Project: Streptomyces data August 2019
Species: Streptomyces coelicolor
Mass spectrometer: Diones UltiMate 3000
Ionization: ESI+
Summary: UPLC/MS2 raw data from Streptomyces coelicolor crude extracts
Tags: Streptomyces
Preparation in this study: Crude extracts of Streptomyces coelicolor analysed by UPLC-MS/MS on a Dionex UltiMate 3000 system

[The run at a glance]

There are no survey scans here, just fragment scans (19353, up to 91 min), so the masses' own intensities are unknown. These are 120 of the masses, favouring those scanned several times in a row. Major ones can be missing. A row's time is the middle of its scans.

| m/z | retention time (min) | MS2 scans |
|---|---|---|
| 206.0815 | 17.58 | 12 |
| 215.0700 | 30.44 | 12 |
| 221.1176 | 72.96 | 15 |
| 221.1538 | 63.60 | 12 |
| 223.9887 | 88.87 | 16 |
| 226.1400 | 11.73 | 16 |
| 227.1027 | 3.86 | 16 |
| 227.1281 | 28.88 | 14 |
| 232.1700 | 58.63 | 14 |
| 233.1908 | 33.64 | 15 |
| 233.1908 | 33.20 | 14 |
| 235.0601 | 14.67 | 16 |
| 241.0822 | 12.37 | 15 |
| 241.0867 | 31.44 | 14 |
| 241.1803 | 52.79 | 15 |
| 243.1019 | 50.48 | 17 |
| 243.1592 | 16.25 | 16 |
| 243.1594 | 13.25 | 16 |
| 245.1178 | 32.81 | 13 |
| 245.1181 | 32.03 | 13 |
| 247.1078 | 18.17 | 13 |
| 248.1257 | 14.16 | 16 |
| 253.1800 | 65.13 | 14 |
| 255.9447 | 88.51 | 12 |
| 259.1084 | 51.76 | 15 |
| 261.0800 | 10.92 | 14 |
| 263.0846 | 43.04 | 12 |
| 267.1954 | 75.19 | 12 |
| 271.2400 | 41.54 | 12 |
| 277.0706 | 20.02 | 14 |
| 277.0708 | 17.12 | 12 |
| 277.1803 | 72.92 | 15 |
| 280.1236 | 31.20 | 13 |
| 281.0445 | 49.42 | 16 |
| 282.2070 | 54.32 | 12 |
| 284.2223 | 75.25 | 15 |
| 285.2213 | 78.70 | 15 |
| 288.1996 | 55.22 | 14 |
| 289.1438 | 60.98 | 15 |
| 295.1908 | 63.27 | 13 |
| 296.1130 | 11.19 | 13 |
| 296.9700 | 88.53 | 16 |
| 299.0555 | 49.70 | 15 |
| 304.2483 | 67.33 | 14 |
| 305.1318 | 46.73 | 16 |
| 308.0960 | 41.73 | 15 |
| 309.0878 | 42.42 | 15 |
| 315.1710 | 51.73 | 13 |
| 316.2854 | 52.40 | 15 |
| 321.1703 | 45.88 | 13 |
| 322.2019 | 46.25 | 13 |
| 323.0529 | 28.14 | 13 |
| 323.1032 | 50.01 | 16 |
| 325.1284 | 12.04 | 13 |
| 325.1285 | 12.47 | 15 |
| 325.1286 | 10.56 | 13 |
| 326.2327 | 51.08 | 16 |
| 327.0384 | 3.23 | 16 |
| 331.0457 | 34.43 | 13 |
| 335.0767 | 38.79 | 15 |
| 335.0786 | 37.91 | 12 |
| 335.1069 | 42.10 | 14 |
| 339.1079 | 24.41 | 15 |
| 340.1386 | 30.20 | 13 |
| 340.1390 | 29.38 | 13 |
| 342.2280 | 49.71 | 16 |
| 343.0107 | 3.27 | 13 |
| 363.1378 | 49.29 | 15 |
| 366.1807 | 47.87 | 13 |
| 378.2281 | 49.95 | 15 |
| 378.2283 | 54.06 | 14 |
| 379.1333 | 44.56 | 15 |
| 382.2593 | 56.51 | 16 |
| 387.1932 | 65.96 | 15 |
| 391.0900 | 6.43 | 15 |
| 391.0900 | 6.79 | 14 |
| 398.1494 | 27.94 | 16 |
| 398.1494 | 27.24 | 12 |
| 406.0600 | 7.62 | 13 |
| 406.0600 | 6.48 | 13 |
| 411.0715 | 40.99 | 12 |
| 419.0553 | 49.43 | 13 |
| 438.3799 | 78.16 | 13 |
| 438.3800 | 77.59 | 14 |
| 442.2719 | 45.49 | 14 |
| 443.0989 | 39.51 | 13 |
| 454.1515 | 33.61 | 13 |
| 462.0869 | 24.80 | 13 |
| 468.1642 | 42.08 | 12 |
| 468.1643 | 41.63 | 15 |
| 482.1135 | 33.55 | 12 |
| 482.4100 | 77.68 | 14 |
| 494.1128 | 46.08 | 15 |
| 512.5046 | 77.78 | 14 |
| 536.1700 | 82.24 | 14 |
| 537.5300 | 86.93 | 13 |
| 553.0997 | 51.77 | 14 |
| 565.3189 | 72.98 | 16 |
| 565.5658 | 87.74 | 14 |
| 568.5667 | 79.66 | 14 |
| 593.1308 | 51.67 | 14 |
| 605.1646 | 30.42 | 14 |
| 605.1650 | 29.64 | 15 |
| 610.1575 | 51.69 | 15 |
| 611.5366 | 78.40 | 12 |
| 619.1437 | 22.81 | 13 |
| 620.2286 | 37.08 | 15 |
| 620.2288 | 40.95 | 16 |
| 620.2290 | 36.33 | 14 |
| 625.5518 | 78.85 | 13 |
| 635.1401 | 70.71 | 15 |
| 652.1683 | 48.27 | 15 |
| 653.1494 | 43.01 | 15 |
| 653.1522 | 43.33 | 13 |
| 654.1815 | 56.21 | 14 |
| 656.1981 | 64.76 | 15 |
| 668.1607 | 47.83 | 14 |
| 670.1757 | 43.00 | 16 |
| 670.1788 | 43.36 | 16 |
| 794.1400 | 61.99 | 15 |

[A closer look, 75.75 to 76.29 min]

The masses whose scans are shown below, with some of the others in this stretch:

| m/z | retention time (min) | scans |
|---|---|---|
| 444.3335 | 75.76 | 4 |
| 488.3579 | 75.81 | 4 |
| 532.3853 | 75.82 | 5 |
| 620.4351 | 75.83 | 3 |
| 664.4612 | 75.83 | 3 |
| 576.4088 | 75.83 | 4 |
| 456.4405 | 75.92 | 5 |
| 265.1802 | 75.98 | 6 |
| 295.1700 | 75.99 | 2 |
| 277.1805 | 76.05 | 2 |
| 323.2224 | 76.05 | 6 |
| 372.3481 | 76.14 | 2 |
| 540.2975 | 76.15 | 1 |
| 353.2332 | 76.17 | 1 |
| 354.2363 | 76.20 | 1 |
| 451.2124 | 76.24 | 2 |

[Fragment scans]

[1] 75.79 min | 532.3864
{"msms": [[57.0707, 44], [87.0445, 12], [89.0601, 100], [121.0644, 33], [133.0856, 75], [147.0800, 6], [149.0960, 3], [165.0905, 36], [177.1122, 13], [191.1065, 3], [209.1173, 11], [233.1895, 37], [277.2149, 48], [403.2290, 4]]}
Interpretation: [M+NH4]+ of C28H50O8, probably CC(C)(C)CC(C)(C)c1ccc(OCCOCCOCCOCCOCCOCCOCCO)cc1. Class: Benzene and substituted derivatives.
Annotated peaks:
57.0707 C4H9+
87.0445 C4H7O2+
121.0644 C8H9O+
147.0800 C10H11O+
165.0905 C10H13O2+
209.1173 C12H17O3+
233.1895 C16H25O+
277.2149 C18H29O2+
Candidates for C28H50O8 [M+NH4]+, with the chance of each:
CC(C)(C)CC(C)(C)c1ccc(OCCOCCOCCOCCOCCOCCOCCO)cc1 0.78
something else 0.22

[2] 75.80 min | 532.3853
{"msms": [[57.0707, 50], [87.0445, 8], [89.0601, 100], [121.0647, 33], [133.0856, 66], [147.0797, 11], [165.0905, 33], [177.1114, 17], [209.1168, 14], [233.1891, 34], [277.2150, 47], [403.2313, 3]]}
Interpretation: [M+NH4]+ of C28H50O8, probably CC(C)(C)CC(C)(C)c1ccc(OCCOCCOCCOCCOCCOCCOCCO)cc1. Class: Benzene and substituted derivatives.
Annotated peaks:
57.0707 C4H9+
87.0445 C4H7O2+
121.0647 C8H9O+
147.0797 C10H11O+
165.0905 C10H13O2+
209.1168 C12H17O3+
233.1891 C16H25O+
277.2150 C18H29O2+
Candidates for C28H50O8 [M+NH4]+, with the chance of each:
CC(C)(C)CC(C)(C)c1ccc(OCCOCCOCCOCCOCCOCCOCCO)cc1 0.78
something else 0.22

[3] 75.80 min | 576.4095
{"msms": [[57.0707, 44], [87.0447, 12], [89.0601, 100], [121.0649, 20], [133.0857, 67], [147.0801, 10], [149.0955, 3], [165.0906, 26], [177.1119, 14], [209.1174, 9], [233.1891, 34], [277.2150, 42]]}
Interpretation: [M+NH4]+ of C30H54O9; best candidate, uncertain: Anapoe-X-114, CC(C)(C)CC(C)(C)c1ccc(OCCOCCOCCOCCOCCOCCOCCOCCO)cc1.
Annotated peaks:
57.0707 C4H9+
87.0447 C4H7O2+
89.0601 C4H9O2+
121.0649 C8H9O+
133.0857 C6H13O3+
147.0801 C10H11O+
165.0906 C10H13O2+
177.1119 C8H17O4+
209.1174 C12H17O3+
233.1891 C16H25O+
277.2150 C18H29O2+
Candidates for C30H54O9 [M+NH4]+, with the chance of each:
Anapoe-X-114, CC(C)(C)CC(C)(C)c1ccc(OCCOCCOCCOCCOCCOCCOCCOCCO)cc1 0.53
CCCCCCCCc1ccc(OCCOCCOCCOCCOCCOCCOCCOCCO)cc1 0.11
something else 0.36

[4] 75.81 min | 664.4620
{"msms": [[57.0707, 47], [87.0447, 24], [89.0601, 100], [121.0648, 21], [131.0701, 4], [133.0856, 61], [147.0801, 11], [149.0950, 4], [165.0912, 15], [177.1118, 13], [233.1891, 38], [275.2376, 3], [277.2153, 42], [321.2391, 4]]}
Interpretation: C34H66NO11+; most likely C34H62O11 as [M+NH4]+. No structure assigned.
Annotated peaks:
57.0707 C4H9+
87.0447 C4H7O2+
89.0601 C4H9O2+
121.0648 C8H9O+
131.0701 C6H11O3+
133.0856 C6H13O3+
147.0801 C10H11O+
165.0912 C10H13O2+
177.1118 C8H17O4+
233.1891 C16H25O+
277.2153 C18H29O2+
Candidates for C34H62O11 [M+NH4]+, with the chance of each:
Oxtoxynol-10, CC(C)(C)CC(C)(C)c1ccc(OCCOCCOCCOCCOCCOCCOCCOCCOCCOCCO)cc1 0.48
CCCCCCCCc1ccc(OCCOCCOCCOCCOCCOCCOCCOCCOCCOCCO)cc1 0.10
something else 0.42

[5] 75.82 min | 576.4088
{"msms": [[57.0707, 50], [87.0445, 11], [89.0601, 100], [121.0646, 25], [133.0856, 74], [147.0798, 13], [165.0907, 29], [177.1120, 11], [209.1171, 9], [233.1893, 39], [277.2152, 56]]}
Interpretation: [M+NH4]+ of C30H54O9; best candidate, uncertain: Anapoe-X-114, CC(C)(C)CC(C)(C)c1ccc(OCCOCCOCCOCCOCCOCCOCCOCCO)cc1.
Annotated peaks:
57.0707 C4H9+
87.0445 C4H7O2+
89.0601 C4H9O2+
121.0646 C8H9O+
133.0856 C6H13O3+
147.0798 C10H11O+
165.0907 C10H13O2+
177.1120 C8H17O4+
209.1171 C12H17O3+
233.1893 C16H25O+
277.2152 C18H29O2+
Candidates for C30H54O9 [M+NH4]+, with the chance of each:
Anapoe-X-114, CC(C)(C)CC(C)(C)c1ccc(OCCOCCOCCOCCOCCOCCOCCOCCO)cc1 0.53
CCCCCCCCc1ccc(OCCOCCOCCOCCOCCOCCOCCOCCO)cc1 0.11
something else 0.36

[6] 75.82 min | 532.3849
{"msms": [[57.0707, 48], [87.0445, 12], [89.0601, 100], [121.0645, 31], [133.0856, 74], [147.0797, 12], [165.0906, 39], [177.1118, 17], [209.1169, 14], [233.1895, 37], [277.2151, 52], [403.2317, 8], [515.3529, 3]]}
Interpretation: [M+NH4]+ of C28H50O8, probably CC(C)(C)CC(C)(C)c1ccc(OCCOCCOCCOCCOCCOCCOCCO)cc1. Class: Benzene and substituted derivatives.
Annotated peaks:
57.0707 C4H9+
87.0445 C4H7O2+
121.0645 C8H9O+
147.0797 C10H11O+
165.0906 C10H13O2+
209.1169 C12H17O3+
233.1895 C16H25O+
277.2151 C18H29O2+
403.2317 C20H35O8+
Candidates for C28H50O8 [M+NH4]+, with the chance of each:
CC(C)(C)CC(C)(C)c1ccc(OCCOCCOCCOCCOCCOCCOCCO)cc1 0.78
something else 0.22

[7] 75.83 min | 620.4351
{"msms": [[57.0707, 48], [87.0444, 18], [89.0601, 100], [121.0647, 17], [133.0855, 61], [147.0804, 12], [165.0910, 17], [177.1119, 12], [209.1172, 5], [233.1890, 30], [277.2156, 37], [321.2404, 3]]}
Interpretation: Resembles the [M+NH4]+ spectrum of Nonoxynol-9 (CCCCCCCCCc1ccc(OCCOCCOCCOCCOCCOCCOCCOCCOCCO)cc1, m/z 634.4525); the precursor differs by -CH2. Formula C32H58O10, [M+NH4]+. Reads as one CH2 fewer (demethylated form or lower homolog). The scaffold is a hypothesis.
Annotated peaks:
57.0707 C4H9+
87.0444 C4H7O2+
89.0601 C4H9O2+
121.0647 C8H9O+
133.0855 C6H13O3+
147.0804 C10H11O+
165.0910 C10H13O2+
177.1119 C8H17O4+
209.1172 C12H17O3+
233.1890 C16H25O+
277.2156 C18H29O2+
321.2404 C20H33O3+

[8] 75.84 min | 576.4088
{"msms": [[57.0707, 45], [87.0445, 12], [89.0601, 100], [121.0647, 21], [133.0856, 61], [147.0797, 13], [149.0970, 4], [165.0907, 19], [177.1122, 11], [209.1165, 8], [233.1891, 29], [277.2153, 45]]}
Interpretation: [M+NH4]+ of C30H54O9; best candidate, uncertain: Anapoe-X-114, CC(C)(C)CC(C)(C)c1ccc(OCCOCCOCCOCCOCCOCCOCCOCCO)cc1.
Annotated peaks:
57.0707 C4H9+
87.0445 C4H7O2+
89.0601 C4H9O2+
121.0647 C8H9O+
133.0856 C6H13O3+
147.0797 C10H11O+
165.0907 C10H13O2+
177.1122 C8H17O4+
209.1165 C12H17O3+
233.1891 C16H25O+
277.2153 C18H29O2+
Candidates for C30H54O9 [M+NH4]+, with the chance of each:
Anapoe-X-114, CC(C)(C)CC(C)(C)c1ccc(OCCOCCOCCOCCOCCOCCOCCOCCO)cc1 0.53
CCCCCCCCc1ccc(OCCOCCOCCOCCOCCOCCOCCOCCO)cc1 0.11
something else 0.36

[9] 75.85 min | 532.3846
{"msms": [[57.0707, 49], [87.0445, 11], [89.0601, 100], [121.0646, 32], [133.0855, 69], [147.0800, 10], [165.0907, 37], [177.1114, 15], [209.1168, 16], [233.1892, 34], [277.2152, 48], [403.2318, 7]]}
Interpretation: [M+NH4]+ of C28H50O8, probably CC(C)(C)CC(C)(C)c1ccc(OCCOCCOCCOCCOCCOCCOCCO)cc1. Class: Benzene and substituted derivatives.
Annotated peaks:
57.0707 C4H9+
87.0445 C4H7O2+
121.0646 C8H9O+
147.0800 C10H11O+
165.0907 C10H13O2+
209.1168 C12H17O3+
233.1892 C16H25O+
277.2152 C18H29O2+
403.2318 C20H35O8+
Candidates for C28H50O8 [M+NH4]+, with the chance of each:
CC(C)(C)CC(C)(C)c1ccc(OCCOCCOCCOCCOCCOCCOCCO)cc1 0.78
something else 0.22

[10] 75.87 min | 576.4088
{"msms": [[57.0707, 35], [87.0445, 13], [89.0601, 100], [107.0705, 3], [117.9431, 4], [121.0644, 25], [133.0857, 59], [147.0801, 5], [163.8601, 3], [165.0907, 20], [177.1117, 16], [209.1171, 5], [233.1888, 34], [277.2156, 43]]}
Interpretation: [M+NH4]+ of C30H54O9; best candidate, uncertain: Anapoe-X-114, CC(C)(C)CC(C)(C)c1ccc(OCCOCCOCCOCCOCCOCCOCCOCCO)cc1.
Annotated peaks:
57.0707 C4H9+
87.0445 C4H7O2+
89.0601 C4H9O2+
121.0644 C8H9O+
133.0857 C6H13O3+
147.0801 C10H11O+
165.0907 C10H13O2+
177.1117 C8H17O4+
209.1171 C12H17O3+
233.1888 C16H25O+
277.2156 C18H29O2+
Candidates for C30H54O9 [M+NH4]+, with the chance of each:
Anapoe-X-114, CC(C)(C)CC(C)(C)c1ccc(OCCOCCOCCOCCOCCOCCOCCOCCO)cc1 0.52
CCCCCCCCc1ccc(OCCOCCOCCOCCOCCOCCOCCOCCO)cc1 0.11
something else 0.37

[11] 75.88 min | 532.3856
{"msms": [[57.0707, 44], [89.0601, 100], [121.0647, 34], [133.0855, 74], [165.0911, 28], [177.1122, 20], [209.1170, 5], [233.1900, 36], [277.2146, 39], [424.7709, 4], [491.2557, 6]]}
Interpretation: [M+NH4]+ of C28H50O8, probably CC(C)(C)CC(C)(C)c1ccc(OCCOCCOCCOCCOCCOCCOCCO)cc1. Class: Benzene and substituted derivatives.
Annotated peaks:
57.0707 C4H9+
121.0647 C8H9O+
165.0911 C10H13O2+
209.1170 C12H17O3+
233.1900 C16H25O+
277.2146 C18H29O2+
Candidates for C28H50O8 [M+NH4]+, with the chance of each:
CC(C)(C)CC(C)(C)c1ccc(OCCOCCOCCOCCOCCOCCOCCO)cc1 0.78
something else 0.22

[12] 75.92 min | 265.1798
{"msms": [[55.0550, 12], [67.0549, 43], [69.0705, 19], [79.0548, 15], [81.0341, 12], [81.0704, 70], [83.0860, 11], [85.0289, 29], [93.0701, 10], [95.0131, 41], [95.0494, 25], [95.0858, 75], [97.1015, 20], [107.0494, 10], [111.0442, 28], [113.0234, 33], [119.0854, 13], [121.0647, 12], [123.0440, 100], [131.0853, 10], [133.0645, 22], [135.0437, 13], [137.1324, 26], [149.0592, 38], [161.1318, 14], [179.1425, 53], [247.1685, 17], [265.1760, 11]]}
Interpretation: The ion is C16H25O3+.
Annotated peaks:
55.0550 C4H7+
67.0549 C5H7+
69.0705 C5H9+
79.0548 C6H7+
81.0341 C5H5O+
81.0704 C6H9+
83.0860 C6H11+
85.0289 C4H5O2+
93.0701 C7H9+
95.0131 C5H3O2+
95.0494 C6H7O+
95.0858 C7H11+
97.1015 C7H13+
107.0494 C7H7O+
111.0442 C6H7O2+
113.0234 C5H5O3+
119.0854 C9H11+
121.0647 C8H9O+
123.0440 C7H7O2+
131.0853 C10H11+
133.0645 C9H9O+
135.0437 C8H7O2+
137.1324 C10H17+
149.0592 C9H9O2+
161.1318 C12H17+
179.1425 C12H19O+ (C4H6O2 lost)
247.1685 C16H23O2+ (H2O lost)

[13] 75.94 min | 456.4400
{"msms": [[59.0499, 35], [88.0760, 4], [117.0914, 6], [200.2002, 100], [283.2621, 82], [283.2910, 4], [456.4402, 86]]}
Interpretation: Ranked ion formulas (unconfirmed): C28H58NO3+ 0.74. Top candidate: [M+H]+ of C28H57NO3. Under C28H58NO3+: fragment formulas: 283.2621 C18H35O2+, 200.2002 C12H26NO+, 117.0914 C6H13O2+, 59.0499 C3H7O+. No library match.

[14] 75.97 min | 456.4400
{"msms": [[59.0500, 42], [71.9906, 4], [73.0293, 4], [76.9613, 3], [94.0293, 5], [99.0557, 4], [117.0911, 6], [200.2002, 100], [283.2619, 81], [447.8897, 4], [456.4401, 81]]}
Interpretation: Low-mass fragments fit 117.0911 C6H13O2+, 94.0293 C5H4NO+. Formula: undetermined. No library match.

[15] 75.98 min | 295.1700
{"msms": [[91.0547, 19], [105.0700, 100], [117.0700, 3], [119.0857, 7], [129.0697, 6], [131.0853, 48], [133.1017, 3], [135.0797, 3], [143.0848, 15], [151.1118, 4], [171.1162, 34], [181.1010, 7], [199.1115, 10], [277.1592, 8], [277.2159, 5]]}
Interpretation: The ion is C20H23O2+.
Annotated peaks:
91.0547 C7H7+
105.0700 C8H9+
119.0857 C9H11+
129.0697 C10H9+
131.0853 C10H11+
143.0848 C11H11+
171.1162 C13H15+
181.1010 C14H13+
199.1115 C14H15O+ (C6H8O lost)
277.1592 C20H21O+ (H2O lost)

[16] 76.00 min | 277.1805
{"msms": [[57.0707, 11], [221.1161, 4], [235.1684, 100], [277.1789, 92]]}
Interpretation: C17H25O3+; most likely C17H24O3 as [M+H]+. No structure assigned.
Annotated peaks:
57.0707 C4H9+
221.1161 C13H17O3+ (C4H8 lost)
235.1684 C15H23O2+ (C2H2O lost)
277.1789 precursor
Candidates for C17H24O3 [M+H]+, with the chance of each:
(3,6-ditert-butyl-2-formylphenyl) acetate, CC(=O)Oc1c(C(C)(C)C)ccc(C(C)(C)C)c1C=O 0.09
(2,6-ditert-butyl-4-formylphenyl) acetate, CC(=O)Oc1c(C(C)(C)C)cc(C=O)cc1C(C)(C)C 0.04
CC(=O)OC=C1C=C(C(C)(C)C)C(=O)C(C(C)(C)C)=C1 0.03
something else 0.84

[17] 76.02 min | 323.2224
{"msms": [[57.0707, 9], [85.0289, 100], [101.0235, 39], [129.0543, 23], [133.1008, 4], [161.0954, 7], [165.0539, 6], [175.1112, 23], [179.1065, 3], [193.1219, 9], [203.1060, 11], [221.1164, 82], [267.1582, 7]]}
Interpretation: C19H31O4+; most likely C19H30O4 as [M+H]+. No structure assigned.
Annotated peaks:
57.0707 C4H9+
85.0289 C4H5O2+
101.0235 C4H5O3+
129.0543 C6H9O3+
161.0954 C11H13O+
165.0539 C9H9O3+
175.1112 C12H15O+
193.1219 C12H17O2+
221.1164 C13H17O3+
267.1582 C15H23O4+ (C4H8 lost)

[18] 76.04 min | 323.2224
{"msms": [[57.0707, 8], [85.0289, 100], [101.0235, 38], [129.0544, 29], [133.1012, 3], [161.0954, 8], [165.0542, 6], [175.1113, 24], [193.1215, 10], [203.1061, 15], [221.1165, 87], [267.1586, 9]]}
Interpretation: C19H31O4+; most likely C19H30O4 as [M+H]+. No structure assigned.
Annotated peaks:
57.0707 C4H9+
85.0289 C4H5O2+
101.0235 C4H5O3+
129.0544 C6H9O3+
161.0954 C11H13O+
165.0542 C9H9O3+
175.1113 C12H15O+
193.1215 C12H17O2+
221.1165 C13H17O3+
267.1586 C15H23O4+ (C4H8 lost)

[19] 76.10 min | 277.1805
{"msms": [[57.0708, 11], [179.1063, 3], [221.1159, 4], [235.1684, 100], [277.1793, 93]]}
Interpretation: [M+H]+ of C17H24O3; a weak lead is (2,6-ditert-butyl-4-formylphenyl) acetate, CC(=O)Oc1c(C(C)(C)C)cc(C=O)cc1C(C)(C)C or something close to it.
Annotated peaks:
235.1684 C15H23O2+ (C2H2O lost)
277.1793 precursor
Candidates for C17H24O3 [M+H]+, with the chance of each:
(2,6-ditert-butyl-4-formylphenyl) acetate, CC(=O)Oc1c(C(C)(C)C)cc(C=O)cc1C(C)(C)C 0.33
(2,4-ditert-butyl-6-formylphenyl) acetate, CC(=O)Oc1c(C=O)cc(C(C)(C)C)cc1C(C)(C)C 0.05
(3,6-ditert-butyl-2-formylphenyl) acetate, CC(=O)Oc1c(C(C)(C)C)ccc(C(C)(C)C)c1C=O 0.03
CC(=O)OC=C1C=C(C(C)(C)C)C(=O)C(C(C)(C)C)=C1 0.03
something else 0.56

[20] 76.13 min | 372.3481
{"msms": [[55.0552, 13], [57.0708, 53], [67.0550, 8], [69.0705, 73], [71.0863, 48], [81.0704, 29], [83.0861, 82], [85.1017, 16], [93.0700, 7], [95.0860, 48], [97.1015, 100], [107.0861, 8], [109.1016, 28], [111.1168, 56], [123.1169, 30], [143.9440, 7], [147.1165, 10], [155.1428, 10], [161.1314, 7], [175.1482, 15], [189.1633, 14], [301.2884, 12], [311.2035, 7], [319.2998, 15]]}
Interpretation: The ion is C22H46NO3+.
Annotated peaks:
67.0550 C5H7+
69.0705 C5H9+
71.0863 C5H11+
81.0704 C6H9+
83.0861 C6H11+
85.1017 C6H13+
93.0700 C7H9+
95.0860 C7H11+
97.1015 C7H13+
107.0861 C8H11+
109.1016 C8H13+
111.1168 C8H15+
123.1169 C9H15+
147.1165 C11H15+
155.1428 C10H19O+
161.1314 C12H17+
175.1482 C13H19+
189.1633 C14H21+
301.2884 C22H37+
319.2998 C22H39O+ (2 H2O + NH3 lost)

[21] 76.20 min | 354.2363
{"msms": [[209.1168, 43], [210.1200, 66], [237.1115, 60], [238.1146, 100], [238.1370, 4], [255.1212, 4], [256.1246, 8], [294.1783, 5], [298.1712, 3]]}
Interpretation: Ion formula probably C20H33O5+. What was isolated is the M+1 isotope of that ion.

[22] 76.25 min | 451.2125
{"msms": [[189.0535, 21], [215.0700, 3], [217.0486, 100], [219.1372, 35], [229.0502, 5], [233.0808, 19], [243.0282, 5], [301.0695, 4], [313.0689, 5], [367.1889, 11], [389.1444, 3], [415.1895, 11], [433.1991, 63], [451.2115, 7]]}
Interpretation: Ion formula probably C27H31O6+.
Annotated peaks:
189.0535 C11H9O3+
217.0486 C12H9O4+
219.1372 C14H19O2+
229.0502 C13H9O4+
233.0808 C13H13O4+
243.0282 C13H7O5+
313.0689 C17H13O6+
367.1889 C23H27O4+ (C4H4O2 lost)
415.1895 C27H27O4+ (2 H2O lost)
433.1991 C27H29O5+ (H2O lost)
451.2115 precursor

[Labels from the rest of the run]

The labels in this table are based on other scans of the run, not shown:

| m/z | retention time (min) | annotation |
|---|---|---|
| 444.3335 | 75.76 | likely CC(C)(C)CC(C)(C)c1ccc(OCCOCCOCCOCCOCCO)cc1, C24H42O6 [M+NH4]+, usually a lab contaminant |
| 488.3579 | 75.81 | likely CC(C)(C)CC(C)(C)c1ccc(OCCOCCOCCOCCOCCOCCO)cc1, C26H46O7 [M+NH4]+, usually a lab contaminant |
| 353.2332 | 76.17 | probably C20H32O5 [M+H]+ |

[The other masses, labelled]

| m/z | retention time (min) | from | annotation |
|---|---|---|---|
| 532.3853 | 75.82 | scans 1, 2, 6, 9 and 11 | likely CC(C)(C)CC(C)(C)c1ccc(OCCOCCOCCOCCOCCOCCOCCO)cc1, C28H50O8 [M+NH4]+, usually a lab contaminant |
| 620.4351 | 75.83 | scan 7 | probably C32H58O10 [M+NH4]+ |
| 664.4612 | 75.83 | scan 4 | probably C34H62O11 [M+NH4]+ |
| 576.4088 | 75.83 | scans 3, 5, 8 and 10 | tentatively Anapoe-X-114, C30H54O9 [M+NH4]+, usually a lab contaminant |
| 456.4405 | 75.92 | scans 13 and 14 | unknown |
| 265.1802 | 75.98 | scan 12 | C16H25O3+ |
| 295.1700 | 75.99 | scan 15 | C20H23O2+ |
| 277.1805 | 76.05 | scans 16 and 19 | tentatively (2,6-ditert-butyl-4-formylphenyl) acetate or an isomer, C17H24O3 [M+H]+, usually a lab contaminant |
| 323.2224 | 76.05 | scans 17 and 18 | probably C19H30O4 [M+H]+ |
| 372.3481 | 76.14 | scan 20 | C22H46NO3+ |
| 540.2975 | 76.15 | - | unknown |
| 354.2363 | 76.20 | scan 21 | perhaps an isotope peak of C20H33O5+ |
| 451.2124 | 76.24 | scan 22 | tentatively C27H31O6+ |